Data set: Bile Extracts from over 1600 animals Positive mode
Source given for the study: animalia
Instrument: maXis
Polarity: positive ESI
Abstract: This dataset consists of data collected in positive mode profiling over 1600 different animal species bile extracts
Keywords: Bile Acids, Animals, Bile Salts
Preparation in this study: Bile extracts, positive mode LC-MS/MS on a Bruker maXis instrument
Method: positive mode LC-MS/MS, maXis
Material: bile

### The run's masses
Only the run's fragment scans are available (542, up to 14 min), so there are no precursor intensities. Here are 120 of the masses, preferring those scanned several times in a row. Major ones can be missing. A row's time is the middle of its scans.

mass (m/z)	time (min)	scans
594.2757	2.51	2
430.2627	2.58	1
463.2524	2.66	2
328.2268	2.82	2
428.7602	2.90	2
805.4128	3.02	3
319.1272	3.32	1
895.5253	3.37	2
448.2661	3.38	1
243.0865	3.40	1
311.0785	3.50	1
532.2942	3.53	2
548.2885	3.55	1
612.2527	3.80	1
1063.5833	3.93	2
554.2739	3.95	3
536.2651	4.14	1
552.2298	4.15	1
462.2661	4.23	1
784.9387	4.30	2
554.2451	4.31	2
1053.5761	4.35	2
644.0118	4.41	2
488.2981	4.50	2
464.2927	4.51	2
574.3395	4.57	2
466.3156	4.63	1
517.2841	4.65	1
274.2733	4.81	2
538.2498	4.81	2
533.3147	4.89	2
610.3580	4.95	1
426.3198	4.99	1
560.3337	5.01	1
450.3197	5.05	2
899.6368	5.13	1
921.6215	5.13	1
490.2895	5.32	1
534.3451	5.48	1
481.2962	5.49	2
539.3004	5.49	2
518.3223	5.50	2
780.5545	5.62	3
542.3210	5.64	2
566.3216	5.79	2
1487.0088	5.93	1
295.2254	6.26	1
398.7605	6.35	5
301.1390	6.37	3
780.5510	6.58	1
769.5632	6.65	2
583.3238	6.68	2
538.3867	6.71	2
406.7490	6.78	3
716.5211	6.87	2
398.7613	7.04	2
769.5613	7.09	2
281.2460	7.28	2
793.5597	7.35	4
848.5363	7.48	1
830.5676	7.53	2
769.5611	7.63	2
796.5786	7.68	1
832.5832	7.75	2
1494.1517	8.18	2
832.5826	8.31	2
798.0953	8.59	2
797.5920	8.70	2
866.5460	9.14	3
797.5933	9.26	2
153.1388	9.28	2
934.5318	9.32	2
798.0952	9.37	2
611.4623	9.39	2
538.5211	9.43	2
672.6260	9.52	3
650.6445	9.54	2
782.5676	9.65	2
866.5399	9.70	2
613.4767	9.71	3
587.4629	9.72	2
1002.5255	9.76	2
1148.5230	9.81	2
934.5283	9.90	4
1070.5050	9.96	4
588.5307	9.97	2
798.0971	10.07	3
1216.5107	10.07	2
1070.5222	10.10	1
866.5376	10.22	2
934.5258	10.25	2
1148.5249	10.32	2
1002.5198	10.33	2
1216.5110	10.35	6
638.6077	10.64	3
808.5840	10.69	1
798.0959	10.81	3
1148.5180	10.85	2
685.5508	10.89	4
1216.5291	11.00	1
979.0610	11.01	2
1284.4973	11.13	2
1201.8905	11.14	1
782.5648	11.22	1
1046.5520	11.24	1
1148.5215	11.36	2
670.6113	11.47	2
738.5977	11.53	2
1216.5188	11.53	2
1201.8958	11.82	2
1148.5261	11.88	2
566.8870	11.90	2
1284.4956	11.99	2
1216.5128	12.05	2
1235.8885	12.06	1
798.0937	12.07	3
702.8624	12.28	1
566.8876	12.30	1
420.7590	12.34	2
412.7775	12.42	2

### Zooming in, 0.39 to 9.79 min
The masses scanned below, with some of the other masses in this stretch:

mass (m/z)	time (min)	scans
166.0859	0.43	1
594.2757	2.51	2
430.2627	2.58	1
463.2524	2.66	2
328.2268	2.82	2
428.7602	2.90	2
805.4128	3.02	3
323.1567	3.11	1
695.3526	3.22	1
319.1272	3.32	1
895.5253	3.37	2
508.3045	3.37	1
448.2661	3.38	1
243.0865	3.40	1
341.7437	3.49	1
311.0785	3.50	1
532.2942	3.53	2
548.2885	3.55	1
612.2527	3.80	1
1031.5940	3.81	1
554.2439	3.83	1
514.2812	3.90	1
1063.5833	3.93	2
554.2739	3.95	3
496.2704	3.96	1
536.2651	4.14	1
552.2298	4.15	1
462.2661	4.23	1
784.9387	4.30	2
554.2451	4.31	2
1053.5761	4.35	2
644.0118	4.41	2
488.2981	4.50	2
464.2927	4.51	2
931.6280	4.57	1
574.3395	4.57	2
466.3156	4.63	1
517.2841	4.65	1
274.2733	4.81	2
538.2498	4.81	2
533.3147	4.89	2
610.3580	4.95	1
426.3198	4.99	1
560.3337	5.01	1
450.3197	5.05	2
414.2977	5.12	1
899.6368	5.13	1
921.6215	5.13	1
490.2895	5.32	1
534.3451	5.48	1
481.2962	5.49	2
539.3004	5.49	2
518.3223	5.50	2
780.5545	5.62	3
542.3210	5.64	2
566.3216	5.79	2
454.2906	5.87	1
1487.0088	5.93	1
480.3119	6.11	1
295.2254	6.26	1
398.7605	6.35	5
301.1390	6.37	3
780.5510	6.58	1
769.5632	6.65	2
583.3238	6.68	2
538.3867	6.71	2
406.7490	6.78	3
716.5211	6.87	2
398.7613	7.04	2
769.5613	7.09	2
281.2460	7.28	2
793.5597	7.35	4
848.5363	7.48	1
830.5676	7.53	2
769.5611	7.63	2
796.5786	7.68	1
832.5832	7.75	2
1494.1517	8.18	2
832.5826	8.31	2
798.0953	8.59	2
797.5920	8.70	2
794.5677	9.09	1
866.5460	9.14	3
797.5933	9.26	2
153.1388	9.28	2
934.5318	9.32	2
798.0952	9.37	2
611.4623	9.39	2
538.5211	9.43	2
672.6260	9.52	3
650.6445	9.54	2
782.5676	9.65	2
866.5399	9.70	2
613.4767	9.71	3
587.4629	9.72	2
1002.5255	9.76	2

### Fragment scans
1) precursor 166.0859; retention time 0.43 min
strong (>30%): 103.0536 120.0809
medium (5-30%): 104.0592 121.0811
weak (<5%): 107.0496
Best structure, with high confidence: Phenylalanine, NC(Cc1ccccc1)C(=O)O (C9H11NO2, [M+H]+). Class: Carboxylic acids and derivatives.
Peak formulas, by exact mass: m/z 103.0536 C8H7+; m/z 107.0496 C7H7O+; m/z 120.0809 C8H10N+ phenylalanine immonium
Chance of each structure for C9H11NO2 [M+H]+: Phenylalanine, NC(Cc1ccccc1)C(=O)O (0.92); other (0.08)

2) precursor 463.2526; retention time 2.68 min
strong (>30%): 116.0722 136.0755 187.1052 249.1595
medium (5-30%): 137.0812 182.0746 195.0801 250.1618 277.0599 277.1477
Ion formula probably C23H35N4O6+.
Peak formulas, by exact mass: m/z 136.0755 C8H10NO+; m/z 195.0801 C14H11O+; m/z 249.1595 C14H21N2O2+; m/z 277.1477 C10H21N4O5+

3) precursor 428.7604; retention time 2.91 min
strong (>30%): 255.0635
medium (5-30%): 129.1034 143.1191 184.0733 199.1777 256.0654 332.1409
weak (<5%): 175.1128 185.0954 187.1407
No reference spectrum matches. No confident formula. By mass alone: 143.1191 C7H15N2O+, 129.1034 C6H13N2O+.

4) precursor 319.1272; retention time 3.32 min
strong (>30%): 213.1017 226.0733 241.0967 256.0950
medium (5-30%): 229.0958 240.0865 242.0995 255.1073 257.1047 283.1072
Ion C16H19N2O5+, likely [M+H]+ of C16H18N2O5; structure open.
Peak formulas, by exact mass: m/z 213.1017 C13H13N2O+; m/z 229.0958 C13H13N2O2+; m/z 240.0865 C11H14NO5+; m/z 241.0967 C14H13N2O2+; m/z 256.0950 C15H14NO3+; m/z 283.1072 C16H15N2O3+
Chance of each structure for C16H18N2O5 [M+H]+: C=CC1=C(C)C(O)(C=C2NC(=O)C(CCC(=O)O)=C2C)NC1=O (0.09); C=CC1=C(C)C(=O)NC1(O)C=C1NC(=O)C(CCC(=O)O)=C1C (0.08); C=CC1=C(C)C(=O)NC1=CC1(O)NC(=O)C(CCC(=O)O)=C1C (0.05); other (0.78)

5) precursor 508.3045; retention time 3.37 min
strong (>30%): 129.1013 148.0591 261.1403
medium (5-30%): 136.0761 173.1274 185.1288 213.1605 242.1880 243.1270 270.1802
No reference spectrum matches. No confident formula.

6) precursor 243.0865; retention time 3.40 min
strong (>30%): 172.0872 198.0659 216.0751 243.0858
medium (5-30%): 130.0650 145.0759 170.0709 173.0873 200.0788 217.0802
Neutral formula C12H10N4O2 ([M+H]+); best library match lumichrome, SMILES Cc1cc2nc3[nH]c(=O)[nH]c(=O)c3nc2cc1C. Regioisomers cannot be ruled out by MS2.
Peak formulas, by exact mass: m/z 130.0650 C9H8N+; m/z 145.0759 C9H9N2+; m/z 170.0709 C10H8N3+; m/z 172.0872 C10H10N3+; m/z 198.0659 C11H8N3O+; m/z 216.0751 C11H10N3O2+; m/z 243.0858 C12H11N4O2+ (precursor)

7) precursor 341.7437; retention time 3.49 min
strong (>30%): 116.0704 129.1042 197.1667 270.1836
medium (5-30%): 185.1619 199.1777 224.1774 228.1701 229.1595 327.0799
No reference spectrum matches. No confident formula. By mass alone: 116.0704 C5H10NO2+.

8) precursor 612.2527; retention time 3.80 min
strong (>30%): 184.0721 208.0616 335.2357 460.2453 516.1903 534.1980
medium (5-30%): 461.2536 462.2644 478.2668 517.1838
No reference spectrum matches. No confident formula.

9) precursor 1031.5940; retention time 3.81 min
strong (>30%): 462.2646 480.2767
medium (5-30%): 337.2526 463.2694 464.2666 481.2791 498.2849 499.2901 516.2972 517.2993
Ion formula C52H91N2O14S2+; adduct and structure open. Class: Steroids and steroid derivatives.

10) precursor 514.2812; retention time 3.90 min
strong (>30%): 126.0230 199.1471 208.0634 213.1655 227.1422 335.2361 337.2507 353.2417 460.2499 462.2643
Ion formula C26H44NO7S+; adduct and structure open. Class: Steroids and steroid derivatives.
Peak formulas, by exact mass: m/z 126.0230 C2H8NO3S+; m/z 199.1471 C15H19+; m/z 208.0634 C7H14NO4S+; m/z 227.1422 C16H19O+; m/z 337.2507 C24H33O+; m/z 460.2499 C26H38NO4S+

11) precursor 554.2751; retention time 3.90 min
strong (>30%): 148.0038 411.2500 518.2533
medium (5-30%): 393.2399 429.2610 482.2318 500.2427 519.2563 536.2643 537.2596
Tentatively CC(CCC(=O)NCCS(=O)(=O)O)C1CCC2C3C(O)CC4C(O)C(O)CCC4(C)C3CC(O)C12C or a related isomer (C26H45NO8S, [M+Na]+). Class: Steroids and steroid derivatives.
Peak formulas, by exact mass: m/z 536.2643 C26H43NNaO7S+
Chance of each structure for C26H45NO8S [M+Na]+: CC(CCC(=O)NCCS(=O)(=O)O)C1CCC2C3C(O)CC4C(O)C(O)CCC4(C)C3CC(O)C12C (0.03); CC(CCC(=O)NCCS(=O)(=O)O)C1CCC2(O)C3C(O)CC4CC(O)CC(O)C4(C)C3CCC12C (0.03); CC(CCC(=O)NCCS(=O)(=O)O)C1CCC2C3C(O)CC4(O)CC(O)CCC4(C)C3CC(O)C12C (in silico) (0.03); CC(CCC(=O)NCCS(=O)(=O)O)C1C(O)CC2C3C(O)CC4CC(O)CCC4(C)C3CC(O)C21C (in silico) (0.03); other (0.88)

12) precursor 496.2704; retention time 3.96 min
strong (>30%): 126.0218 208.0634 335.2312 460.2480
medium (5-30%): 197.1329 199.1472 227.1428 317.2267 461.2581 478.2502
Ion formula C26H42NO6S+; adduct and structure open. Class: Steroids and steroid derivatives.
Peak formulas, by exact mass: m/z 126.0218 C2H8NO3S+; m/z 197.1329 C15H17+; m/z 199.1472 C15H19+; m/z 208.0634 C7H14NO4S+; m/z 227.1428 C16H19O+; m/z 460.2480 C26H38NO4S+

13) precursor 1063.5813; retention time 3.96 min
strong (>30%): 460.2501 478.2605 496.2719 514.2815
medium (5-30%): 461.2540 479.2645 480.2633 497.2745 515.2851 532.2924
Ion formula C52H91N2O16S2+; adduct and structure open. Class: Steroids and steroid derivatives.

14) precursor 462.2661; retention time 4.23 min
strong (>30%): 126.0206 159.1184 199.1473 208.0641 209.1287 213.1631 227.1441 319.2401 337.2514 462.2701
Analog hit: Taurodeoxycholic acid | CC(CCC(=O)NCCS(=O)(=O)O)C1CCC2C3CCC4CC(O)CCC4(C)C3CC(O)C12C | [M+H-2H2O]+ | delta -2.0157 | -H2. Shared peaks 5, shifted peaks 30. Ion formula C26H40NO4S+. Treat the relationship as a lead only.
Peak formulas, by exact mass: m/z 126.0206 C2H8NO3S+; m/z 159.1184 C9H19S+; m/z 199.1473 C15H19+; m/z 208.0641 C7H14NO4S+; m/z 213.1631 C16H21+; m/z 319.2401 C24H31+; m/z 337.2514 C24H33O+; m/z 462.2701 C26H40NO4S+ (precursor)

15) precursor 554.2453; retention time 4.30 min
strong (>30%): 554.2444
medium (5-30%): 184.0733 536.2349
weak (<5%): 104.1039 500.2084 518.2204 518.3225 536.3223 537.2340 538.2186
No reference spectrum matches. No confident formula. Neutral losses: H2O to 536.2349.

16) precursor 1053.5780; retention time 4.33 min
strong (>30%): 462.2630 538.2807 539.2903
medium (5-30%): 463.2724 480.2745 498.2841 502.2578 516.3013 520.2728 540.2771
Ion formula C52H90N2NaO14S2+; adduct and structure open. Some main peaks are unassigned, so the spectrum may be mixed.

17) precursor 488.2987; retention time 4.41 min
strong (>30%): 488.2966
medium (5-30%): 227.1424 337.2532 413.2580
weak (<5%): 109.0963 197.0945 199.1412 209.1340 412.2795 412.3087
Ion formula probably C26H43NNaO6+. Class: Steroids and steroid derivatives. This scan alone may not settle the call.
Peak formulas, by exact mass: m/z 209.1340 C16H17+; m/z 412.3087 C23H42NO5+; m/z 488.2966 C26H43NNaO6+ (precursor)

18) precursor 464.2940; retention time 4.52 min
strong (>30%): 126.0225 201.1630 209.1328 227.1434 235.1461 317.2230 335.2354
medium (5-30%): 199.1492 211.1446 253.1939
Ion C26H42NO6+, likely [M+H]+ of C26H41NO6; structure open. Class: Steroids and steroid derivatives. This scan alone may not settle the call.
Peak formulas, by exact mass: m/z 199.1492 C15H19+; m/z 201.1630 C15H21+; m/z 209.1328 C16H17+; m/z 227.1434 C16H19O+; m/z 235.1461 C18H19+; m/z 253.1939 C19H25+; m/z 317.2230 C24H29+; m/z 335.2354 C24H31O+
Chance of each structure for C26H41NO6 [M+H]+: 7-oxo-glycodeoxycholate, CC(CCC(=O)NCC(=O)O)C1CCC2C3C(=O)CC4CC(O)CCC4(C)C3CC(O)C12C (0.39); other (0.61)

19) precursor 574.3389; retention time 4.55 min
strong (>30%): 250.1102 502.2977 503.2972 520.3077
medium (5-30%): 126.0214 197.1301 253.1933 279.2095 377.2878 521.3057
Ion C29H52NO8S+, likely [M+H]+ of C29H51NO8S; structure open. Class: Steroids and steroid derivatives.
Peak formulas, by exact mass: m/z 126.0214 C2H8NO3S+; m/z 197.1301 C15H17+; m/z 250.1102 C10H20NO4S+; m/z 253.1933 C19H25+; m/z 279.2095 C21H27+; m/z 502.2977 C29H44NO4S+; m/z 503.2972 C26H47O7S+; m/z 520.3077 C29H46NO5S+

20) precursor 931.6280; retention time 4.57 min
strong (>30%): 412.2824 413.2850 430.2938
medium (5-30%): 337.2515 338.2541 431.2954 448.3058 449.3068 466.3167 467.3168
Ion formula C52H87N2O12+; adduct and structure open. Class: Steroids and steroid derivatives.
Peak formulas, by exact mass: m/z 412.2824 C26H38NO3+; m/z 430.2938 C26H40NO4+; m/z 448.3058 C26H42NO5+; m/z 466.3167 C26H44NO6+

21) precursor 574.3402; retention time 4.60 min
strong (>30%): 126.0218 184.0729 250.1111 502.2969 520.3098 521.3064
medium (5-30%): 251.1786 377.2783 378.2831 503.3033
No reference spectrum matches. No confident formula. Neutral losses: 3 H2O to 520.3098.

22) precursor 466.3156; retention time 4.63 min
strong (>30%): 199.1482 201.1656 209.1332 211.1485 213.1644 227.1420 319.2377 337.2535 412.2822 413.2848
Level 3: C26H43NO6 | [M+H]+ | glycocholic acid or isomer | CC(CCC(=O)NCC(=O)O)C1CCC2C3C(O)CC4CC(O)CCC4(C)C3CC(O)C12C Ambiguous: glycohyocholic acid (CC(CCC(=O)NCC(=O)O)C1CCC2C3C(O)C(O)C4CC(O)CCC4(C)C3CCC12C) fits too.
Peak formulas, by exact mass: m/z 199.1482 C15H19+; m/z 209.1332 C16H17+; m/z 211.1485 C16H19+; m/z 213.1644 C16H21+; m/z 227.1420 C16H19O+; m/z 337.2535 C24H33O+; m/z 412.2822 C26H38NO3+

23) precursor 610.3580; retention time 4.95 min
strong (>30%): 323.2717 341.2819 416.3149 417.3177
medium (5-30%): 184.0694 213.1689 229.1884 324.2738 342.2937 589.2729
Tentatively CC(CCC(=O)NCC(=O)O)C1CCC2C3CCC4CC(OC5OC(C(=O)O)C(O)C(O)C5O)CCC4(C)C3CCC12C or a related isomer (C32H51NO10, [M+H]+). Class: Steroids and steroid derivatives.
Peak formulas, by exact mass: m/z 323.2717 C24H35+; m/z 341.2819 C24H37O+; m/z 416.3149 C26H42NO3+

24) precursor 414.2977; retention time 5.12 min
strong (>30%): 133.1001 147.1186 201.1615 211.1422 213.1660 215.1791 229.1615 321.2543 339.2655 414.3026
Ion formula C26H40NO3+; adduct and structure open. Class: Steroids and steroid derivatives. Possibly formed in the source.
Peak formulas, by exact mass: m/z 133.1001 C10H13+; m/z 201.1615 C15H21+; m/z 215.1791 C16H23+; m/z 321.2543 C24H33+; m/z 339.2655 C24H35O+; m/z 414.3026 C26H40NO3+ (precursor)

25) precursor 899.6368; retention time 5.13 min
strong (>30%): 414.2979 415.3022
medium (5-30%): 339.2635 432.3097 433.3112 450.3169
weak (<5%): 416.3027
Ion formula C52H87N2O10+; adduct and structure open. Class: Steroids and steroid derivatives.
Peak formulas, by exact mass: m/z 339.2635 C19H35N2O3+; m/z 414.2979 C26H40NO3+; m/z 432.3097 C26H42NO4+

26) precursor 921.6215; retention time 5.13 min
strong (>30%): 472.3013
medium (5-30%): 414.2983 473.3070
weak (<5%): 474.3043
Ion formula C52H86N2NaO10+; adduct and structure open. Class: Steroids and steroid derivatives.

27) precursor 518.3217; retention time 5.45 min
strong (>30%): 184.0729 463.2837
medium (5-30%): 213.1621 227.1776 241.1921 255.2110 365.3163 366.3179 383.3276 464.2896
Level 3: LPC 18:3 | C26H48NO7P | [M+H]+.
Peak formulas, by exact mass: m/z 184.0729 C5H15NO4P+; m/z 213.1621 C16H21+; m/z 227.1776 C17H23+; m/z 241.1921 C18H25+; m/z 255.2110 C19H27+; m/z 365.3163 C20H46O3P+

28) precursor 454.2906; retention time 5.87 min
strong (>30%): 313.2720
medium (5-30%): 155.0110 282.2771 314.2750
Fragments are those of a lysophosphatidylethanolamine. Mass fits LPE 16:0, C21H44NO7P, as [M+H]+.
Peak formulas, by exact mass: m/z 282.2771 C18H36NO+; m/z 313.2720 C19H37O3+

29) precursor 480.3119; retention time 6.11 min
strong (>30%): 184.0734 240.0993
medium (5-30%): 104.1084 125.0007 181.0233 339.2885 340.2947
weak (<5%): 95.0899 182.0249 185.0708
Ion formula C23H47NO7P+; adduct and structure open. Class: Glycerophospholipids.
Peak formulas, by exact mass: m/z 104.1084 C5H14NO+; m/z 125.0007 C2H6O4P+; m/z 339.2885 C21H39O3+

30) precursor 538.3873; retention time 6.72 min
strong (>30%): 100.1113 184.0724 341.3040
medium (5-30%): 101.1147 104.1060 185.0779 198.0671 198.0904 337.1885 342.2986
Lipid: LPC 19:0 (C27H56NO7P, [M+H]+). Branching and the place of the chain on the backbone are not determined.
Peak formulas, by exact mass: m/z 100.1113 C6H14N+; m/z 104.1060 C5H14NO+; m/z 184.0724 C5H15NO4P+; m/z 341.3040 C21H41O3+; m/z 342.2986 C20H40NO3+

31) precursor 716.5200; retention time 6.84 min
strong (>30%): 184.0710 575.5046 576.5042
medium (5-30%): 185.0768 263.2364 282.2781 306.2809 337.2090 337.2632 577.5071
Ion formula C39H75NO8P+; adduct and structure open. Class: Glycerophospholipids.
Peak formulas, by exact mass: m/z 184.0710 C5H15NO4P+; m/z 263.2364 C18H31O+; m/z 282.2781 C18H36NO+; m/z 306.2809 C20H36NO+; m/z 575.5046 C37H67O4+

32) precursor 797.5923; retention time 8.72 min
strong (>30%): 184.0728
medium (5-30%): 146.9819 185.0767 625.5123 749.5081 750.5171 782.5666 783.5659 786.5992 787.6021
Ion formula probably C45H83NO8P+.

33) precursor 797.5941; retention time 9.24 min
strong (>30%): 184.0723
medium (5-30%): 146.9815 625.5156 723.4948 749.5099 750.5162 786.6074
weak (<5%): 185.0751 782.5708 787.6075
Ion formula probably C45H83NO8P+.

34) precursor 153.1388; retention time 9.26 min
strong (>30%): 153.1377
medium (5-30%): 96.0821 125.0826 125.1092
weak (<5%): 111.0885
Ion formula C9H17N2+; adduct and structure open.

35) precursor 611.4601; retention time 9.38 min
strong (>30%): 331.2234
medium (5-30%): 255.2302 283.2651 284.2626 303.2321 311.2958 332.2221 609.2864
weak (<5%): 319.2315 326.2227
Ion formula probably C37H64NaO5+.
Peak formulas, by exact mass: m/z 255.2302 C16H31O2+; m/z 283.2651 C18H35O2+; m/z 311.2958 C20H39O2+

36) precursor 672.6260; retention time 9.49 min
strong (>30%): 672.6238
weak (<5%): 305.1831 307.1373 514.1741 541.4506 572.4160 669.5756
Ion formula C42H83NNaO3+; adduct and structure open. Another ion of the same compound would help confirm this.

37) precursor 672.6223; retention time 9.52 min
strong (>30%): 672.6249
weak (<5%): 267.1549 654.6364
Ion formula C42H83NNaO3+; adduct and structure open. Another ion of the same compound would help confirm this.

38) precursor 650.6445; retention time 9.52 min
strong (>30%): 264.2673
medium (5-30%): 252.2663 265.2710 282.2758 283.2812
Lipid: Cer 18:1;O2/24:0 (C42H83NO3, [M+H]+). Double-bond positions are not determined.
Peak formulas, by exact mass: m/z 252.2663 C17H34N+; m/z 264.2673 C18H34N+; m/z 282.2758 C18H36NO+

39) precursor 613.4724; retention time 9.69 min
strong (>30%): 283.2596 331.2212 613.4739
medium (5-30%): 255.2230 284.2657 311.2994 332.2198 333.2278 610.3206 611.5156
Ion formula probably C37H66NaO5+. This scan alone may not settle the call.
Peak formulas, by exact mass: m/z 283.2596 C18H35O2+; m/z 331.2212 C19H32NaO3+; m/z 613.4739 C37H66NaO5+ (precursor)

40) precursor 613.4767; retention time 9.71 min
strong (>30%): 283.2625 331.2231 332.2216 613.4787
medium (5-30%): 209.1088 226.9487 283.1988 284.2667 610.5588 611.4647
Ion formula probably C37H66NaO5+. This scan alone may not settle the call.
Peak formulas, by exact mass: m/z 283.2625 C18H35O2+; m/z 613.4787 C37H66NaO5+ (precursor)

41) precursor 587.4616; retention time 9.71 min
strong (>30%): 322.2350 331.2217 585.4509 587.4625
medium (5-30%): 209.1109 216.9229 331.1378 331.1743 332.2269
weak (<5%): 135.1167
Ion formula probably C35H64NaO5+. This scan alone may not settle the call.

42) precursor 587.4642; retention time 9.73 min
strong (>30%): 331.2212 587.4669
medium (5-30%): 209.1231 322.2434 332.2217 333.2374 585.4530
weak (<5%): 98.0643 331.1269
Ion C35H64NaO5+, likely [M+Na]+ of C35H64O5; structure open.
Peak formulas, by exact mass: m/z 331.2212 C19H32NaO3+; m/z 333.2374 C19H34NaO3+; m/z 587.4669 C35H64NaO5+ (precursor)

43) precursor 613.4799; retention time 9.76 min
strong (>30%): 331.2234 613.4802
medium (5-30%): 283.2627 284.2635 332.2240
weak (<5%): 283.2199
Ion formula probably C37H66NaO5+. Another ion of the same compound would help confirm this.
Peak formulas, by exact mass: m/z 283.2627 C18H35O2+; m/z 613.4802 C37H66NaO5+ (precursor)

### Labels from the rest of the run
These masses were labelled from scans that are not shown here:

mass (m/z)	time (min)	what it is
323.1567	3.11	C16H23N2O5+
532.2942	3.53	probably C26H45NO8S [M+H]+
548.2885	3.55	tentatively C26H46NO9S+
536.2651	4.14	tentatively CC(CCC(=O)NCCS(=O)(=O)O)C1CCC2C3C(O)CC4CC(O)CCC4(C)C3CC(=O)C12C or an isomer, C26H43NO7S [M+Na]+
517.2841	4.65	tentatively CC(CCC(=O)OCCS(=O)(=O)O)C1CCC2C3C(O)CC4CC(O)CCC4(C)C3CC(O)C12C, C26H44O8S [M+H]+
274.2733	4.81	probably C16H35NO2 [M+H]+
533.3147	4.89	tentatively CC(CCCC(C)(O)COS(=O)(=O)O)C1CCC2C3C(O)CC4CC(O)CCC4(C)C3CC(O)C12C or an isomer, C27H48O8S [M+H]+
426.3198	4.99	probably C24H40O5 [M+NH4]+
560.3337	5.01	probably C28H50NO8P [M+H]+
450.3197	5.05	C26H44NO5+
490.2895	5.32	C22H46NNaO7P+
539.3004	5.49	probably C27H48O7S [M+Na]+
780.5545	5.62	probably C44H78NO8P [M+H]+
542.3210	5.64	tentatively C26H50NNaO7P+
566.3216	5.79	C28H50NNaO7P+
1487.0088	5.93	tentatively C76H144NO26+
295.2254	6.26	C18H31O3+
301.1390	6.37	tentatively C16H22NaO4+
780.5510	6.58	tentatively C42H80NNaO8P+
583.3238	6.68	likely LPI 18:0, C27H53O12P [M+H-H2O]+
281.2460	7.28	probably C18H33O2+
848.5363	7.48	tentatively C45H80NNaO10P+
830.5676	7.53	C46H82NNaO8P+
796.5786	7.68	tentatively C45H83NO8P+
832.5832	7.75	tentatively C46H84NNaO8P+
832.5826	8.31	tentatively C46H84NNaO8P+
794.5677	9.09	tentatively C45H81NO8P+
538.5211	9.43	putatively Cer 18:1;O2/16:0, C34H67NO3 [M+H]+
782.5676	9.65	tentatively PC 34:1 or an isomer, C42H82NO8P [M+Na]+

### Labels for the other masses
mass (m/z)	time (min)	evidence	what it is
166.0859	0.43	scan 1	Phenylalanine, C9H11NO2 [M+H]+
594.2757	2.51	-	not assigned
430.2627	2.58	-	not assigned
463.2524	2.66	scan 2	tentatively C23H35N4O6+
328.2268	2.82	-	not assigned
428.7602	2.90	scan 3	not assigned
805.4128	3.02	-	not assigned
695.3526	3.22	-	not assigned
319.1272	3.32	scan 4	probably C16H18N2O5 [M+H]+
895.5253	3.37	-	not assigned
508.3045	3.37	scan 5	not assigned
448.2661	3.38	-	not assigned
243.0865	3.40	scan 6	putatively lumichrome, C12H10N4O2 [M+H]+
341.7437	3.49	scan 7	not assigned
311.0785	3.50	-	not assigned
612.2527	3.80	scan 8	not assigned
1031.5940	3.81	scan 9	C52H91N2O14S2+
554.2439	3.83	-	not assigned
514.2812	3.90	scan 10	C26H44NO7S+
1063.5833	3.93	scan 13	C52H91N2O16S2+
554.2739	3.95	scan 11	tentatively CC(CCC(=O)NCCS(=O)(=O)O)C1CCC2C3C(O)CC4C(O)C(O)CCC4(C)C3CC(O)C12C or an isomer, C26H45NO8S [M+Na]+
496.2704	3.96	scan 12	C26H42NO6S+
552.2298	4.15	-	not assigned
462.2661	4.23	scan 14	C26H40NO4S+
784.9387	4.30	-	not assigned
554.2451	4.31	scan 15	not assigned
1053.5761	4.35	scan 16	probably C52H90N2NaO14S2+ (the spectrum may be mixed)
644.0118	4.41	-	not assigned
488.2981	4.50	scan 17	tentatively C26H43NNaO6+
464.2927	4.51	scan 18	probably C26H41NO6 [M+H]+
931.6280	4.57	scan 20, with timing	probably [2M+H]+ of the molecule that gives 466.3156 (tentatively glycocholic acid or an isomer)
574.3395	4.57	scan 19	probably C29H51NO8S [M+H]+
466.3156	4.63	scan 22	tentatively glycocholic acid or an isomer, C26H43NO6 [M+H]+
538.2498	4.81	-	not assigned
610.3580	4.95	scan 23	tentatively CC(CCC(=O)NCC(=O)O)C1CCC2C3CCC4CC(OC5OC(C(=O)O)C(O)C(O)C5O)CCC4(C)C3CCC12C or an isomer, C32H51NO10 [M+H]+
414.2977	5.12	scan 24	C26H40NO3+
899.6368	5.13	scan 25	C52H87N2O10+
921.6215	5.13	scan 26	C52H86N2NaO10+
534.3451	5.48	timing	probably [M+NH4]+ of the molecule that gives 539.3004 (C27H48O7S)
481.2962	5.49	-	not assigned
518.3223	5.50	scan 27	LPC 18:3, C26H48NO7P [M+H]+
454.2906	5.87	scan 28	LPE 16:0, C21H44NO7P [M+H]+
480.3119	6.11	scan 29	C23H47NO7P+
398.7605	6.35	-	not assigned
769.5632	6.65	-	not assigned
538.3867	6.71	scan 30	LPC 19:0, C27H56NO7P [M+H]+
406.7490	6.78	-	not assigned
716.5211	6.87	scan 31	C39H75NO8P+
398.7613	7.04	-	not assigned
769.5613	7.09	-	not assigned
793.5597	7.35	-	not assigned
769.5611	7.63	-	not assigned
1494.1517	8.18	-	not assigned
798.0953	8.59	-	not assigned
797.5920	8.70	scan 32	perhaps an isotope peak of C45H83NO8P+
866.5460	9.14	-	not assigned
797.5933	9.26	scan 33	perhaps an isotope peak of C45H83NO8P+
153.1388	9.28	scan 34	probably C9H17N2+
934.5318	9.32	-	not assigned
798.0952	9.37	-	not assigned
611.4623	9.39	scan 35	tentatively C37H64NaO5+
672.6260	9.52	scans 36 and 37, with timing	probably [M+Na]+ of the molecule that gives 650.6445 (Cer 18:1;O2/24:0)
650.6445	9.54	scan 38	Cer 18:1;O2/24:0, C42H83NO3 [M+H]+
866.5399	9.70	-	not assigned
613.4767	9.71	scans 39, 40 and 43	tentatively C37H66NaO5+
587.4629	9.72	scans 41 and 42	probably C35H64O5 [M+Na]+
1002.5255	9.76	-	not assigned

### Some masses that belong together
- At 4.63 min, 2 masses probably come from one molecule, tentatively glycocholic acid or an isomer (C26H43NO6): 466.3156 [M+H]+ and 931.6280 [2M+H]+.
- At 5.49 min, 2 masses probably come from one molecule, C27H48O7S: 539.3004 [M+Na]+ and 534.3451 [M+NH4]+.
- At 9.54 min, 2 masses probably come from one molecule, Cer 18:1;O2/24:0 (C42H83NO3): 650.6445 [M+H]+ and 672.6260 [M+Na]+.